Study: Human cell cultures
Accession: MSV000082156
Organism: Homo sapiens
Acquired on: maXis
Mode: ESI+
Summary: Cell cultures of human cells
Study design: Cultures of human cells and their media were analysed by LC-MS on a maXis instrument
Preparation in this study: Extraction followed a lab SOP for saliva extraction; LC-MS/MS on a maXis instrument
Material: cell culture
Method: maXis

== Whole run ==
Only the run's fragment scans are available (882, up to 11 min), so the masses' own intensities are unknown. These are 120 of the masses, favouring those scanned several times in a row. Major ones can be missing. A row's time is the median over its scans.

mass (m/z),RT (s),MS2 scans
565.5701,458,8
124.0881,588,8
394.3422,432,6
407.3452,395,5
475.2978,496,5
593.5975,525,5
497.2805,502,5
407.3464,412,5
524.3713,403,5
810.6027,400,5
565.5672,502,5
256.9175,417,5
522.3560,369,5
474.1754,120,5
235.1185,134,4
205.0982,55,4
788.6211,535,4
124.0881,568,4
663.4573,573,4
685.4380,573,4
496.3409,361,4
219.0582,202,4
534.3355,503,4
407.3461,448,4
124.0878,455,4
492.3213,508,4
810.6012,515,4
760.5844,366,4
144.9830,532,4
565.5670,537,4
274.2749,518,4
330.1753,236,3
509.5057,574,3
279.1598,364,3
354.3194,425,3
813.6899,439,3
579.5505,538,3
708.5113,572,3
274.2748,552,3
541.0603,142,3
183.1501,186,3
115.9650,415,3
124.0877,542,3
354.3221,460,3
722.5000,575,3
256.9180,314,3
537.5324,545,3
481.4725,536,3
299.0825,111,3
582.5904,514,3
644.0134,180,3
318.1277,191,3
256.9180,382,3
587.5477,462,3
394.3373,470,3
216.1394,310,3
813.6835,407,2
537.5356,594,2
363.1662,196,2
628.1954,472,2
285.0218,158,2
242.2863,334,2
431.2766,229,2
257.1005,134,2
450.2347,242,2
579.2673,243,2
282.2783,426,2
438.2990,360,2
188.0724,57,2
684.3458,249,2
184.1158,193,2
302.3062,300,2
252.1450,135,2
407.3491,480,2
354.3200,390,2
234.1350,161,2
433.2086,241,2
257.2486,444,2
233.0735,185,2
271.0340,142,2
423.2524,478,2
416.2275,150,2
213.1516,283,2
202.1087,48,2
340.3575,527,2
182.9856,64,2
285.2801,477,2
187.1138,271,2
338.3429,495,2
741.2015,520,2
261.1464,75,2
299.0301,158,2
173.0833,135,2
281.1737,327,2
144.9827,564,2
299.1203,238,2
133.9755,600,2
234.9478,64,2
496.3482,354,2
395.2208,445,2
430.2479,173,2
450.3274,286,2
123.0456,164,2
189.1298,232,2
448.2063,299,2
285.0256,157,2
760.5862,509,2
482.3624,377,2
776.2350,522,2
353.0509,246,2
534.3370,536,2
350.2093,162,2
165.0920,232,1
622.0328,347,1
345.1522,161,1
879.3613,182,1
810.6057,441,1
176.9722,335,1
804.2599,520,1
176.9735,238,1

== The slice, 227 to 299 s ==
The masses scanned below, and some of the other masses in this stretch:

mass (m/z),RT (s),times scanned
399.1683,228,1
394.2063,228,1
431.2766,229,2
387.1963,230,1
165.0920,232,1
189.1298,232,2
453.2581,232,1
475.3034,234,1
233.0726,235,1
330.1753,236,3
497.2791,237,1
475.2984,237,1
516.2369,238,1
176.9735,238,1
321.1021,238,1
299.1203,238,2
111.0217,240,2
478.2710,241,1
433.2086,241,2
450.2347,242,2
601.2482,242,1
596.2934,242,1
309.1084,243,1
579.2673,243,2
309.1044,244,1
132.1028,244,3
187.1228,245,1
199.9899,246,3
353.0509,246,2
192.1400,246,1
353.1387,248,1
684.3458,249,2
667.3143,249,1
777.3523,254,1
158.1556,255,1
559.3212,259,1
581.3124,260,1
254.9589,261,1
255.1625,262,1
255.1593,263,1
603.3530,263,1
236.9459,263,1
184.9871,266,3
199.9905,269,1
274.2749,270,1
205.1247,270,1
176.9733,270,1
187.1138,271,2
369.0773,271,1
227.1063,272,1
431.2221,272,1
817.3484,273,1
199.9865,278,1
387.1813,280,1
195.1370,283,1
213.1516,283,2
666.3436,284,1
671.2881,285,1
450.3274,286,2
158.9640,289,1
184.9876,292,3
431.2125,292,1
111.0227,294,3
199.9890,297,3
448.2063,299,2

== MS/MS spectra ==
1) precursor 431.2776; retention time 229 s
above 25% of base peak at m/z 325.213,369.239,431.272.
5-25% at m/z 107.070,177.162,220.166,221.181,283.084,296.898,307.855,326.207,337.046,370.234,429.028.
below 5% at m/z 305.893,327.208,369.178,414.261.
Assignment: Tentative formulas, best first: C21H39N2O7+ 0.08. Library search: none.

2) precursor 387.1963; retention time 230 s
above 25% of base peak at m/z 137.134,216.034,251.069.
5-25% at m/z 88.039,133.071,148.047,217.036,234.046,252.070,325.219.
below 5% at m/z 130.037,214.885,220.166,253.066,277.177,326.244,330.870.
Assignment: No formula scored well. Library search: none.

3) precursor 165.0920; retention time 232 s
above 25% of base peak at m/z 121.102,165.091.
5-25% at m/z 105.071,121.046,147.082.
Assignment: Ion formula C10H13O2+; adduct and structure open. Estimated probability 1.00.
Assigned peaks: 105.071 C8H9+ (C2H4O2 lost) | 121.102 C9H13+ (CO2 lost) | 147.082 C10H11O+ (H2O lost) | 165.091 precursor

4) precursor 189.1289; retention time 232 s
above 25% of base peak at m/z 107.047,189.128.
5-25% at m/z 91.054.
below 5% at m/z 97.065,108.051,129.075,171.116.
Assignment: Ion formula C13H17O+; adduct and structure open. A better scan would help confirm this.

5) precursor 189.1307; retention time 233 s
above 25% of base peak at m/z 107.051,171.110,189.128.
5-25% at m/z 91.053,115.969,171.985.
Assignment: Ion formula C13H17O+; adduct and structure open. A better scan would help confirm this.

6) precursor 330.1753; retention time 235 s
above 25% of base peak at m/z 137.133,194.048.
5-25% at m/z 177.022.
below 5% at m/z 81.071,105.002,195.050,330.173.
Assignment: C16H28NO4S+; most likely C16H27NO4S as [M+H]+. No structure assigned. Estimated probability 0.78.
Chance of each structure for C16H27NO4S [M+H]+: CC1(C)C2CCC1(C)C(OC(=O)CCSCC(N)C(=O)O)C2 (in silico) (15%) | other (85%)
Assigned peaks: 81.071 C6H9+ | 105.002 C3H5O2S+ | 137.133 C10H17+ | 177.022 C6H9O4S+ | 194.048 C6H12NO4S+ | 330.173 precursor

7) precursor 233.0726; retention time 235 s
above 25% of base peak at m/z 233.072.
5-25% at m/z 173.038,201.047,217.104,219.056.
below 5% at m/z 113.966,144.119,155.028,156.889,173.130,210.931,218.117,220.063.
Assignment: Neutral losses: CH4O to 201.047. Tentative formulas, best first: C15H9N2O+ 0.59; C7H13N4O3S+ 0.08. The first would be C15H8N2O as [M+H]+. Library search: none.

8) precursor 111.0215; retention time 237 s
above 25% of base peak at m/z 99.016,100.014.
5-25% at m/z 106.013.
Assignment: Tentative composition C2H8O3P+.

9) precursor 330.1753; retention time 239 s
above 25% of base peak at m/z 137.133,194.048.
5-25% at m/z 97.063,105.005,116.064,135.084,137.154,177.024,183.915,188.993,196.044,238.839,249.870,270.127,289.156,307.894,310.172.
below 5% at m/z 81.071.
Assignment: C16H28NO4S+; most likely C16H27NO4S as [M+H]+. No structure assigned. A better scan would help confirm this. Estimated probability 0.72.
Chance of each structure for C16H27NO4S [M+H]+: CC1(C)C2CCC1(C)C(OC(=O)CCSCC(N)C(=O)O)C2 (in silico) (11%) | other (89%)
Assigned peaks: 81.071 C6H9+ | 135.084 C6H15OS+ | 137.133 C10H17+ | 194.048 C6H12NO4S+

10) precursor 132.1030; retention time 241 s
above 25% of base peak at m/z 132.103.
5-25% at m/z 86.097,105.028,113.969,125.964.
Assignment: C6H14NO2+; most likely C6H13NO2 as [M+H]+. No structure assigned.

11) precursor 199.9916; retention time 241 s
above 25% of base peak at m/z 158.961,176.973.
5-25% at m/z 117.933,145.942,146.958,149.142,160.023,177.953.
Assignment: Reads as inorganic or metal-containing ion. Estimated probability 0.80.

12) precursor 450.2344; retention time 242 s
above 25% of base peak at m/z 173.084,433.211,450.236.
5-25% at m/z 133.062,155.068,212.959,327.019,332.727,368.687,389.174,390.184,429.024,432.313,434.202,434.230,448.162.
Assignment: Ion formula C20H36NO10+; adduct and structure open. A better scan would help confirm this. Estimated probability 0.97.
Assigned peaks: 433.211 C20H33O10+ (NH3 lost) | 434.202 C19H32NO10+ (CH4 lost) | 450.236 precursor

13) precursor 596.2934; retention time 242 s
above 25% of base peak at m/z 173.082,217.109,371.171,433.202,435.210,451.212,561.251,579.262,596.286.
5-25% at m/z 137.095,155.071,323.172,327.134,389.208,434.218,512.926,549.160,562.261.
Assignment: Neutral losses: NH3 to 579.262, H2O + NH3 to 561.251. No formula scored well. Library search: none.

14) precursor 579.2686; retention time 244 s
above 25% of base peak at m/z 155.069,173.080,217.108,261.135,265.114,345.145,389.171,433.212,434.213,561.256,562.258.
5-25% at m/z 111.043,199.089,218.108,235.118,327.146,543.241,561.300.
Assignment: Tentative composition C26H43O14+. A better scan would help confirm this. Estimated probability 0.70.
Chance of each structure for C26H42O14 [M+H]+: O=C(O)CCCCC(=O)OCCOCCOC(=O)CCCCC(=O)OCCOCCOC(=O)CCCCC(=O)O (in silico) (11%) | other (89%)
Assigned peaks: 173.080 C8H13O4+ | 217.108 C10H17O5+ | 235.118 C10H19O6+ | 261.135 C12H21O6+ | 327.146 C16H23O7+ | 389.171 C14H29O12+ | 433.212 C20H33O10+ | 543.241 C26H39O12+ (2 H2O lost) | 561.256 C26H41O13+ (H2O lost)

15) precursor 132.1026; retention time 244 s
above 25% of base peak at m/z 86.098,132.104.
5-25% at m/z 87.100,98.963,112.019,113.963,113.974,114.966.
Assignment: Neutral losses: CH2O2 to 86.098. Tentative formulas, best first: C6H14NO2+ 0.18. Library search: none.

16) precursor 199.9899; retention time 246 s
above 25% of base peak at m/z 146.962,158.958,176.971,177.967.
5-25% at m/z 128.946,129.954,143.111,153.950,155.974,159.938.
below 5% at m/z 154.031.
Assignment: Reads as inorganic or metal-containing ion. A better scan would help confirm this. Estimated probability 0.77.

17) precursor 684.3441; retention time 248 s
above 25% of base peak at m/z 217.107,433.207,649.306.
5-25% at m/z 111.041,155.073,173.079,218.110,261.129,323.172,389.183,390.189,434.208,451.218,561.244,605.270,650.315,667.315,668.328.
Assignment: Ion formula C30H54NO16+; adduct and structure open. Estimated probability 0.99. Class: Carboxylic acids and derivatives.
Assigned peaks: 217.107 C10H17O5+ | 261.129 C19H17O+ | 323.172 C14H27O8+ | 389.183 C18H29O9+ | 433.207 C20H33O10+ | 451.218 C20H35O11+ | 561.244 C22H41O16+ | 649.306 C30H49O15+ (H2O + NH3 lost) | 667.315 C30H51O16+ (NH3 lost)

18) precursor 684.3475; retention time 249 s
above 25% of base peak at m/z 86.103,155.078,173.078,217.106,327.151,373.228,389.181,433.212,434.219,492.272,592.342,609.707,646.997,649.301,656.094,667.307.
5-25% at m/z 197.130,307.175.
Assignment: Ion formula C30H54NO16+; adduct and structure open. A better scan would help confirm this.

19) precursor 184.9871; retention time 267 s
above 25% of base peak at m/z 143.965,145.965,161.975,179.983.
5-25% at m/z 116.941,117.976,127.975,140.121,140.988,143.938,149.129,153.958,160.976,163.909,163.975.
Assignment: Reads as inorganic or metal-containing ion. A better scan would help confirm this. Estimated probability 0.76.

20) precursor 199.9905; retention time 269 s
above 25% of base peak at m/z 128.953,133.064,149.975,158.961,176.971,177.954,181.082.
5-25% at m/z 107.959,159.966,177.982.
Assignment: Reads as inorganic or metal-containing ion. Estimated probability 0.80.

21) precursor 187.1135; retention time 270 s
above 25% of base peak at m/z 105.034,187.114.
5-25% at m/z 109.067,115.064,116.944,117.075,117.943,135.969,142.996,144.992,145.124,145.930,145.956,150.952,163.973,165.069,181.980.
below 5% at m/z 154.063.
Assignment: Ion formula C13H15O+; adduct and structure open. A better scan would help confirm this. Estimated probability 0.98.
Assigned peaks: 105.034 C7H5O+ (C6H10 lost) | 109.067 C7H9O+ (C6H6 lost) | 187.114 precursor

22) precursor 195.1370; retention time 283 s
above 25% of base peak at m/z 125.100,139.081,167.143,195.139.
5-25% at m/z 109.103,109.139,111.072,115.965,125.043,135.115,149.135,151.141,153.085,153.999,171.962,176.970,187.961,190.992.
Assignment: Neutral losses: CO to 167.143, C2H4O2 to 135.115. No formula scored well. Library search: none.

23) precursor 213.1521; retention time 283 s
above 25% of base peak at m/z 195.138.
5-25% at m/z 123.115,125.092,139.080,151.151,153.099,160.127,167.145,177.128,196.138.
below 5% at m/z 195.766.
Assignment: Tentative composition C12H21O3+. A better scan would help confirm this. Estimated probability 0.90.
Chance of each structure for C12H20O3 [M+H]+: 4-(1-hydroxyoctyl)-2H-furan-5-one, CCCCCCCC(O)C1=CCOC1=O (11%) | 3-acetyl-4-hexyloxolan-2-one, CCCCCCC1COC(=O)C1C(C)=O (5%) | 5-hexyl-4-hydroxy-3,5-dimethylfuran-2-one, CCCCCCC1(C)OC(=O)C(C)=C1O (3%) | other (81%)
Assigned peaks: 167.145 C11H19O+ (CH2O2 lost) | 177.128 C12H17O+ (2 H2O lost) | 195.138 C12H19O2+ (H2O lost)

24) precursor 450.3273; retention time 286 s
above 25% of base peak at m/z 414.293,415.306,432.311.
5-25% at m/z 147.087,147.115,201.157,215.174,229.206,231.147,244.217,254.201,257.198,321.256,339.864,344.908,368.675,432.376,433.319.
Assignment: Ion formula C26H44NO5+; adduct and structure open. A better scan would help confirm this. Much of the strong signal is not assigned to this ion.

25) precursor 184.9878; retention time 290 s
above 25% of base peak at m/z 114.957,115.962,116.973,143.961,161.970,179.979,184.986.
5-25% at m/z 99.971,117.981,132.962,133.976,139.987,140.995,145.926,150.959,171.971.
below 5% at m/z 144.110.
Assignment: Reads as inorganic or metal-containing ion. Estimated probability 0.80.

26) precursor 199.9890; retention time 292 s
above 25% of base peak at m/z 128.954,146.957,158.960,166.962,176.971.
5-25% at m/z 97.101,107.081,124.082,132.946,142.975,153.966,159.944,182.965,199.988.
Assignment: Reads as inorganic or metal-containing ion. A better scan would help confirm this. Estimated probability 0.74.

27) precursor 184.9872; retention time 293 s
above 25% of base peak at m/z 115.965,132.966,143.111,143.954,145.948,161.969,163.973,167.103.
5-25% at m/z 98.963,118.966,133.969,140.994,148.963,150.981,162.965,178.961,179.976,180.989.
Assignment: Reads as inorganic or metal-containing ion. A better scan would help confirm this. Estimated probability 0.78.

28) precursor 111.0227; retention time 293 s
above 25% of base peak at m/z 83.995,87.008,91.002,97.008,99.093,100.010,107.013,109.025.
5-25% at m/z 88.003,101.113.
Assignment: No formula scored well. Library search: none.

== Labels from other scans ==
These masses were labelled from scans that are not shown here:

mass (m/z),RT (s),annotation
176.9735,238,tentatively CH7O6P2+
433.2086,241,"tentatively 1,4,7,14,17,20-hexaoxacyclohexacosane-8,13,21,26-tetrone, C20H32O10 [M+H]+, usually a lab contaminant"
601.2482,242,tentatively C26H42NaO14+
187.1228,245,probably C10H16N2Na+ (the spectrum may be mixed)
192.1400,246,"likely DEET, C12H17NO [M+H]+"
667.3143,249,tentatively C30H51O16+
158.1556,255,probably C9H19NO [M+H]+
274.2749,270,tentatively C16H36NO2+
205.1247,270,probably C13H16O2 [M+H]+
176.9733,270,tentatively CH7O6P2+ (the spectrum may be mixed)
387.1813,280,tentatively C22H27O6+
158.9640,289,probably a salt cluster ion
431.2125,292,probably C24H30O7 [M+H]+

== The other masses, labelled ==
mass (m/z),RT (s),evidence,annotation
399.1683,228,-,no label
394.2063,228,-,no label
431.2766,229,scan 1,no label
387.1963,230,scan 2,no label
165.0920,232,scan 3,C10H13O2+
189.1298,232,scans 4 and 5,probably C13H17O+
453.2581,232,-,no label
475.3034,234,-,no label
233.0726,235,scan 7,no label
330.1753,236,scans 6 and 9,probably C16H27NO4S [M+H]+
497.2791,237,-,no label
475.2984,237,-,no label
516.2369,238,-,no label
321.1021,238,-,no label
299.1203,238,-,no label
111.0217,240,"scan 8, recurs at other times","tentatively C2H8O3P+ (perhaps background, or a peak's tail)"
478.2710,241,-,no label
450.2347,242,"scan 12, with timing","probably [M+NH4]+ of the molecule that gives 433.2086 (C20H32O10), usually a lab contaminant"
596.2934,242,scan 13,no label
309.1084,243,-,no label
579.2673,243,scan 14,tentatively C26H43O14+
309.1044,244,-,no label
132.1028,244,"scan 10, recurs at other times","probably C6H13NO2 [M+H]+ (perhaps background, or a peak's tail)"
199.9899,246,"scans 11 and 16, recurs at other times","probably an inorganic or metal-containing ion (perhaps background, or a peak's tail)"
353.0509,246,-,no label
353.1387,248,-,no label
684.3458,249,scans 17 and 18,C30H54NO16+
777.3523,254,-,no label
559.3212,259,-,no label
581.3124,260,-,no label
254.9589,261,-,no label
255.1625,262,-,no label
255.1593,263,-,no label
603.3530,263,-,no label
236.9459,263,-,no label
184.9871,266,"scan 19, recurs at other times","probably an inorganic or metal-containing ion (perhaps background, or a peak's tail)"
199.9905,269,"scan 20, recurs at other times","probably an inorganic or metal-containing ion (perhaps background, or a peak's tail)"
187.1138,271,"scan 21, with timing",probably [M+H-H2O]+ of the molecule that gives 205.1247 (C13H16O2)
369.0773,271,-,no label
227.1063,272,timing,probably [M+Na]+ of the molecule that gives 205.1247 (C13H16O2)
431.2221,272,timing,probably [2M+Na]+ of the molecule that gives 205.1247 (C13H16O2)
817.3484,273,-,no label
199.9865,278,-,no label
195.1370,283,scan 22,no label
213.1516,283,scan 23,tentatively C12H21O3+
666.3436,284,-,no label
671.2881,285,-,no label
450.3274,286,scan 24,probably C26H44NO5+ (the spectrum may be mixed)
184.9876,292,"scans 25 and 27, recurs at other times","probably an inorganic or metal-containing ion (perhaps background, or a peak's tail)"
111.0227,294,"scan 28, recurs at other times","no label (perhaps background, or a peak's tail)"
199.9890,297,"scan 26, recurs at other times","probably an inorganic or metal-containing ion (perhaps background, or a peak's tail)"
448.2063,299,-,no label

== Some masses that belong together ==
- At 241 s, 2 masses probably come from one molecule, tentatively 1,4,7,14,17,20-hexaoxacyclohexacosane-8,13,21,26-tetrone (C20H32O10), usually a lab contaminant: 433.2086 [M+H]+ and 450.2347 [M+NH4]+.
- At 270 s, 4 masses probably come from one molecule, C13H16O2: 205.1247 [M+H]+, 227.1063 [M+Na]+, 187.1138 [M+H-H2O]+ and 431.2221 [2M+Na]+.